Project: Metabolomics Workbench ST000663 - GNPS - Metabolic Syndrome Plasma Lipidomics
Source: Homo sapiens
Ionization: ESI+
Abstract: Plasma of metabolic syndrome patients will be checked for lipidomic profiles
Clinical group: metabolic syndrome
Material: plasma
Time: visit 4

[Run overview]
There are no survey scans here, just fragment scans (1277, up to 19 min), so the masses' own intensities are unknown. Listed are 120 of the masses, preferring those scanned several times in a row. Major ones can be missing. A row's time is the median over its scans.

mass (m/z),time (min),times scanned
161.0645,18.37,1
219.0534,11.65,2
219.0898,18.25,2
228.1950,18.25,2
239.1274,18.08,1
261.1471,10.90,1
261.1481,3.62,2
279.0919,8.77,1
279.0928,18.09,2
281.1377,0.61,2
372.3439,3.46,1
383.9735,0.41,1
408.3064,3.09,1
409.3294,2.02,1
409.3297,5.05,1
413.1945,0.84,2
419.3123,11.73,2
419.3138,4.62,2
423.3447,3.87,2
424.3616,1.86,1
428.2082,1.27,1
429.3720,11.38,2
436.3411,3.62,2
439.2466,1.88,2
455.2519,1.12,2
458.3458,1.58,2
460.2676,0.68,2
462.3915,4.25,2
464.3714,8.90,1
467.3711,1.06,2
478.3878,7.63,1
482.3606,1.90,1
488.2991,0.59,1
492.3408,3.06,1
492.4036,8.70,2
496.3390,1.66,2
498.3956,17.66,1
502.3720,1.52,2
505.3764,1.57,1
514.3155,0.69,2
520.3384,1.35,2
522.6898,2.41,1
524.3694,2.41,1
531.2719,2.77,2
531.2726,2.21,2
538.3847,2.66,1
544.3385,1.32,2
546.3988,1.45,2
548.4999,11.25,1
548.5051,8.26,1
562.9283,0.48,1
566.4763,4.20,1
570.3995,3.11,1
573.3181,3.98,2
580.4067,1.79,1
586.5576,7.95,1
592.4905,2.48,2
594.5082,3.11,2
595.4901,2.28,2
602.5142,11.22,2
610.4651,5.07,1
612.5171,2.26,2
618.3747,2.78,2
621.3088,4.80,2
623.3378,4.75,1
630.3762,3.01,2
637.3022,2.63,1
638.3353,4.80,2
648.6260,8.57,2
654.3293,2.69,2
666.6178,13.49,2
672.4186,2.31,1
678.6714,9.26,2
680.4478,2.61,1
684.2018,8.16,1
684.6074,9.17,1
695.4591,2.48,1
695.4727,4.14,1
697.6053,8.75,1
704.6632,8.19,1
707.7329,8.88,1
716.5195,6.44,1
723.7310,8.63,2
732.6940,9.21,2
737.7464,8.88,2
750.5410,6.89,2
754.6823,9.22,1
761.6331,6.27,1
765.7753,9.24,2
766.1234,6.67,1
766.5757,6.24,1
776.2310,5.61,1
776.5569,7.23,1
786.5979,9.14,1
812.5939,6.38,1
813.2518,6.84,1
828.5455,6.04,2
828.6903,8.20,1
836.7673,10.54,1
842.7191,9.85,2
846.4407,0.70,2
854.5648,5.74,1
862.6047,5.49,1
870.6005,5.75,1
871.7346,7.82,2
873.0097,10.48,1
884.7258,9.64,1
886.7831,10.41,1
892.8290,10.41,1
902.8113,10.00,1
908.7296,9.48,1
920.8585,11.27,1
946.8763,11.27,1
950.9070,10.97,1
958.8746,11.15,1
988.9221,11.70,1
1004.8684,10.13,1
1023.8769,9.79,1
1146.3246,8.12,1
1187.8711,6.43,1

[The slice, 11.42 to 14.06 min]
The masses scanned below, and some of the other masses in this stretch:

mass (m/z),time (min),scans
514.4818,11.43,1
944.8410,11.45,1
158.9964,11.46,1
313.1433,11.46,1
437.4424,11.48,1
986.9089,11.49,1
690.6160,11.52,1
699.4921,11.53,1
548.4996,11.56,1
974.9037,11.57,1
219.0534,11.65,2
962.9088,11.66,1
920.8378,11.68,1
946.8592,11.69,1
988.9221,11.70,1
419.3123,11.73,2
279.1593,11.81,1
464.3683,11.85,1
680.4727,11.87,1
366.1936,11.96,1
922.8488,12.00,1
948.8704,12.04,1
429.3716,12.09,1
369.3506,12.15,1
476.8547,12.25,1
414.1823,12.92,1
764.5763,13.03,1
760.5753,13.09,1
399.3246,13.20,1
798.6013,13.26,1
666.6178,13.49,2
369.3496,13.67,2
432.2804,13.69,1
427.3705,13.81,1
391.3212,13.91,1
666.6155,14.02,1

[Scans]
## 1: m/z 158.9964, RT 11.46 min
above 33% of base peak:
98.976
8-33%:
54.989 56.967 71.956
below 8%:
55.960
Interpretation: Reads as inorganic or metal-containing ion. Confidence 0.80.

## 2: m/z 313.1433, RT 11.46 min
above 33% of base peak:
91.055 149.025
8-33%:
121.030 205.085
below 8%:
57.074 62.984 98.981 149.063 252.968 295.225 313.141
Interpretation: Composition C19H21O4+; not identified further. A better scan would help confirm this. Some main peaks are unassigned, so the spectrum may be mixed.

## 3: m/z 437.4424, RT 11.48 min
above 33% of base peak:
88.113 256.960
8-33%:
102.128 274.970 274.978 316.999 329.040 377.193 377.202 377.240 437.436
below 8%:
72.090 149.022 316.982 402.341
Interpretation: Low-mass fragments fit 102.128 C6H16N+, 88.113 C5H14N+.

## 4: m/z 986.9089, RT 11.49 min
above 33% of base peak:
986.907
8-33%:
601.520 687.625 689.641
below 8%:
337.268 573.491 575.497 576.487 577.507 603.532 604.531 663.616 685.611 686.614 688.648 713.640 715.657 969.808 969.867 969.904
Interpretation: Level 3: TG 60:3 | C63H116O6 | [M+NH4]+. Only the total of carbons and double bonds is known.

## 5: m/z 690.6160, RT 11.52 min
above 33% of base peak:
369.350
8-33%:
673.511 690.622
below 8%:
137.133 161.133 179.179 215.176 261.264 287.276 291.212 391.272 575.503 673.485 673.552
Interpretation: Lipid: CE 20:4 (C47H76O2, [M+NH4]+).

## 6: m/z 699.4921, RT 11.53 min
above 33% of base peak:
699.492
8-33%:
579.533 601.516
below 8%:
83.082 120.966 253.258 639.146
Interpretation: C37H73NaO8P+; most likely C37H73O8P as [M+Na]+. No structure assigned. Confidence 0.99. Class: Glycerophospholipids.

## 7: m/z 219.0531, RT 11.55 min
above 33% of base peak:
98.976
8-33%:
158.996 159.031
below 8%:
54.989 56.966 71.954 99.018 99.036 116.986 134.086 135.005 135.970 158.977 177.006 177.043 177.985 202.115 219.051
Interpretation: Reads as metal adduct ion. Confidence 0.60.

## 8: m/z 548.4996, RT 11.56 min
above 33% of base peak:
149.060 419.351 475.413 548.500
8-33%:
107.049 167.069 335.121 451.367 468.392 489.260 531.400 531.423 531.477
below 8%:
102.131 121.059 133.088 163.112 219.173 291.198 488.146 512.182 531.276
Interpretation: Precursor loses NH3 to 531.477. Tentative formulas, best first: C35H66NO3+, score 0.77.

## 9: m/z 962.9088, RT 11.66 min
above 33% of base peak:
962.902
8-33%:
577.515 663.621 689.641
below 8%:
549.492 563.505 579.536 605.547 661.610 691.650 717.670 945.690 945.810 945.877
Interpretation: Level 4: C61H120NO6+.

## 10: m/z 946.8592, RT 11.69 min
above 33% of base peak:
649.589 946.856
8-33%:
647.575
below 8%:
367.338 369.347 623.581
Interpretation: Ion formula probably C63H112NO4+. Confidence 0.64.
Possible structures for C63H108O4 [M+NH4]+ (probability):
  CCCCCC=CCC=CCCCCCCCC(=O)OC(CC=CCCCCCCCC(=O)OC1CCC2(C)C(=CCC3C2CCC2(C)C(C(C)CCCC(C)C)CCC32)C1)CCCCCC (in silico): 0.20
  not listed: 0.80

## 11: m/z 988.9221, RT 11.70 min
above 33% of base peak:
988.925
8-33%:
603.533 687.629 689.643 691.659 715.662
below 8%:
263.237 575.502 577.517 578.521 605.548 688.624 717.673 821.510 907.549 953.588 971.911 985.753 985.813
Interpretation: Lipid: TG 60:2 (C63H118O6, [M+NH4]+). Only the total of carbons and double bonds is known.

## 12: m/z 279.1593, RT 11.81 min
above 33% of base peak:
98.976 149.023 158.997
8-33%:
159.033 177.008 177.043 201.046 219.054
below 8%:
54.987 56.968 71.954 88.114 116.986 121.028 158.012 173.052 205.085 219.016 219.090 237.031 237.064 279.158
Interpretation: Probably not a sample metabolite as such: calcium adduct ion, CaC10H27N2O4+. Confidence 0.73.

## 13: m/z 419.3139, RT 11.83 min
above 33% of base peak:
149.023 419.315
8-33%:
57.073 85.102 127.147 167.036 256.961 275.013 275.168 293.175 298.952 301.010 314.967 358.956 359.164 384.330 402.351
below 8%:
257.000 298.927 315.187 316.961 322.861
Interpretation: Composition C26H43O4+; not identified further.

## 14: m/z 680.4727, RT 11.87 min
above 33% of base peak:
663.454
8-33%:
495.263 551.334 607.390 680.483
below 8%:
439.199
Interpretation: [M+NH4]+ of C42H63O4P; probably Tris(2,4-di-tert-butylphenyl)phosphate, CC(C)(C)c1ccc(OP(=O)(Oc2ccc(C(C)(C)C)cc2C(C)(C)C)Oc2ccc(C(C)(C)C)cc2C(C)(C)C)c(C(C)(C)C)c1 or a near isomer. Confidence 0.78. Class: Organic phosphoric acids and derivatives.
Possible structures for C42H63O4P [M+NH4]+ (probability):
  Tris(2,4-di-tert-butylphenyl)phosphate, CC(C)(C)c1ccc(OP(=O)(Oc2ccc(C(C)(C)C)cc2C(C)(C)C)Oc2ccc(C(C)(C)C)cc2C(C)(C)C)c(C(C)(C)C)c1: 0.36
  tris(3,5-ditert-butylphenyl) phosphate, CC(C)(C)c1cc(OP(=O)(Oc2cc(C(C)(C)C)cc(C(C)(C)C)c2)Oc2cc(C(C)(C)C)cc(C(C)(C)C)c2)cc(C(C)(C)C)c1: 0.04
  not listed: 0.60

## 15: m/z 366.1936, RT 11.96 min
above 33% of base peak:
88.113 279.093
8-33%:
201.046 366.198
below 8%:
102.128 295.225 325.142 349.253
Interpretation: Low-mass fragments fit 88.113 C5H14N+. Tentative formulas, best first: C25H24N3+, score 0.13.

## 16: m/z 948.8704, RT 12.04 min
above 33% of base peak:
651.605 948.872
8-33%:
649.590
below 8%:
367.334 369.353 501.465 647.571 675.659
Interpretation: C63H114NO4+; most likely C63H110O4 as [M+NH4]+. No structure assigned. Confidence 0.74.
Possible structures for C63H110O4 [M+NH4]+ (probability):
  CCCCCC=CCC=CCCCCCCCC(=O)OC(CCCCCC)CCCCCCCCCCC(=O)OC1CCC2(C)C(=CCC3C2CCC2(C)C(C(C)CCCC(C)C)CCC32)C1 (in silico): 0.19
  not listed: 0.81

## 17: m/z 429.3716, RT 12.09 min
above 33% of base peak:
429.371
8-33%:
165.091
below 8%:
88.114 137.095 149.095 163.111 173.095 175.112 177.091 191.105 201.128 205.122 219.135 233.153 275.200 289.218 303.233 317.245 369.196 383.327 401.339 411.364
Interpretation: Composition C29H49O2+; not identified further. Confidence 0.99. Class: Prenol lipids.

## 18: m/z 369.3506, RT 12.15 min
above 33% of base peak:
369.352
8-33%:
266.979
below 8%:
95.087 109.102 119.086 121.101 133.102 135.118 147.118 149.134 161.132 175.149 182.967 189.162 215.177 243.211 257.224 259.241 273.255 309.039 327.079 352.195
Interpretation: Composition C27H45+; not identified further.

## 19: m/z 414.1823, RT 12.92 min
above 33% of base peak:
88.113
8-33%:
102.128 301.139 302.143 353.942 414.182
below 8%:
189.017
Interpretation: Low-mass fragments fit 102.128 C6H16N+, 88.113 C5H14N+.

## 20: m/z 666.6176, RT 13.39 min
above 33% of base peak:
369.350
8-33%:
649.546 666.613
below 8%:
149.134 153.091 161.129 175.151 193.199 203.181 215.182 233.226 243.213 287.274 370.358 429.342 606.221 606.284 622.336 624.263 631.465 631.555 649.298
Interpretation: Fragments are those of a cholesteryl ester. Mass fits CE 18:2, C45H76O2, as [M+NH4]+.

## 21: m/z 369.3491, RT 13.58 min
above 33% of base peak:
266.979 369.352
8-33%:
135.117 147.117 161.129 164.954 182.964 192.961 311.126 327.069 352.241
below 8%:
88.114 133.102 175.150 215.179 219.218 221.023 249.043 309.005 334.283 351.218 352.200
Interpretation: Low-mass fragments fit 147.117 C11H15+, 135.117 C10H15+, 133.102 C10H13+.

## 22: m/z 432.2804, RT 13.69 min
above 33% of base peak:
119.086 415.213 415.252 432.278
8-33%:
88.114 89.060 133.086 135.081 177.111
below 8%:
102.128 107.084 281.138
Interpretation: Ion formula probably C18H42NO10+. The call may need more than this one scan. Confidence 0.75.
Possible structures for C18H38O10 [M+NH4]+ (probability):
  Nonaethylene glycol, OCCOCCOCCOCCOCCOCCOCCOCCOCCO: 0.48
  not listed: 0.52

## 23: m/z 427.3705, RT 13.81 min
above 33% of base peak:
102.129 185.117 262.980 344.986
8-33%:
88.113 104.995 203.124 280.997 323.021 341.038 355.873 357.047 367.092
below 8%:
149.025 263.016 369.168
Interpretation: Low-mass fragments fit 102.129 C6H16N+, 88.113 C5H14N+.

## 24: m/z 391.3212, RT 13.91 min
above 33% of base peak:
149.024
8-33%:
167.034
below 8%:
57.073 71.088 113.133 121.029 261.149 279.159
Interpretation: C25H43O3+; most likely C25H42O3 as [M+H]+. No structure assigned.

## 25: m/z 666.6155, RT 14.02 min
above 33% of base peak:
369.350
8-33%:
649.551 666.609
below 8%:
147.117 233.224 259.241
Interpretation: cholesteryl ester; CE 18:2; C45H76O2; [M+NH4]+. The chain is known only by its carbons and double bonds.

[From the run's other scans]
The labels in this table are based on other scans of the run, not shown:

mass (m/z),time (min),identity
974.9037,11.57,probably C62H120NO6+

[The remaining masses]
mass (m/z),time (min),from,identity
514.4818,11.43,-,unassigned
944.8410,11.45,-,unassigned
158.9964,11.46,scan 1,probably an inorganic or metal-containing ion
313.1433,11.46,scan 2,probably C19H21O4+ (the spectrum may be mixed)
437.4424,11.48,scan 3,unassigned
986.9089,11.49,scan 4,"TG 60:3, C63H116O6 [M+NH4]+"
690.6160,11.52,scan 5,"CE 20:4, C47H76O2 [M+NH4]+"
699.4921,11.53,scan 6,probably C37H73O8P [M+Na]+
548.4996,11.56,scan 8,unassigned
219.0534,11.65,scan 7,probably a metal adduct ion
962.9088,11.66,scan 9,C61H120NO6+
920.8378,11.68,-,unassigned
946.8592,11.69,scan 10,tentatively C63H112NO4+
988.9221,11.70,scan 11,"TG 60:2, C63H118O6 [M+NH4]+"
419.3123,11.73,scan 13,probably C26H43O4+
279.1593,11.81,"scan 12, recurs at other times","probably a calcium adduct ion (perhaps background, or a peak's tail)"
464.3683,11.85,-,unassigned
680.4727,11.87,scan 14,"likely Tris(2,4-di-tert-butylphenyl)phosphate or an isomer, C42H63O4P [M+NH4]+, usually a lab contaminant"
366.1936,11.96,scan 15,unassigned
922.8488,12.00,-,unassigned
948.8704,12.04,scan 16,probably C63H110O4 [M+NH4]+
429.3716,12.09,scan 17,C29H49O2+
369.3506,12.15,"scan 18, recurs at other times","probably C27H45+ (perhaps background, or a peak's tail)"
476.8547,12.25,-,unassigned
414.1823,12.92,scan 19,unassigned
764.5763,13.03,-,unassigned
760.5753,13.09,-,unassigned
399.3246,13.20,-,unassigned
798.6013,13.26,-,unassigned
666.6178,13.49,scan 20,"CE 18:2, C45H76O2 [M+NH4]+"
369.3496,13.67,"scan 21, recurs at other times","unassigned (perhaps background, or a peak's tail)"
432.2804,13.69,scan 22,tentatively C18H42NO10+
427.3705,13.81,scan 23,unassigned
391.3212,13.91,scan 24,probably C25H42O3 [M+H]+
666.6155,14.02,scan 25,"CE 18:2, C45H76O2 [M+NH4]+"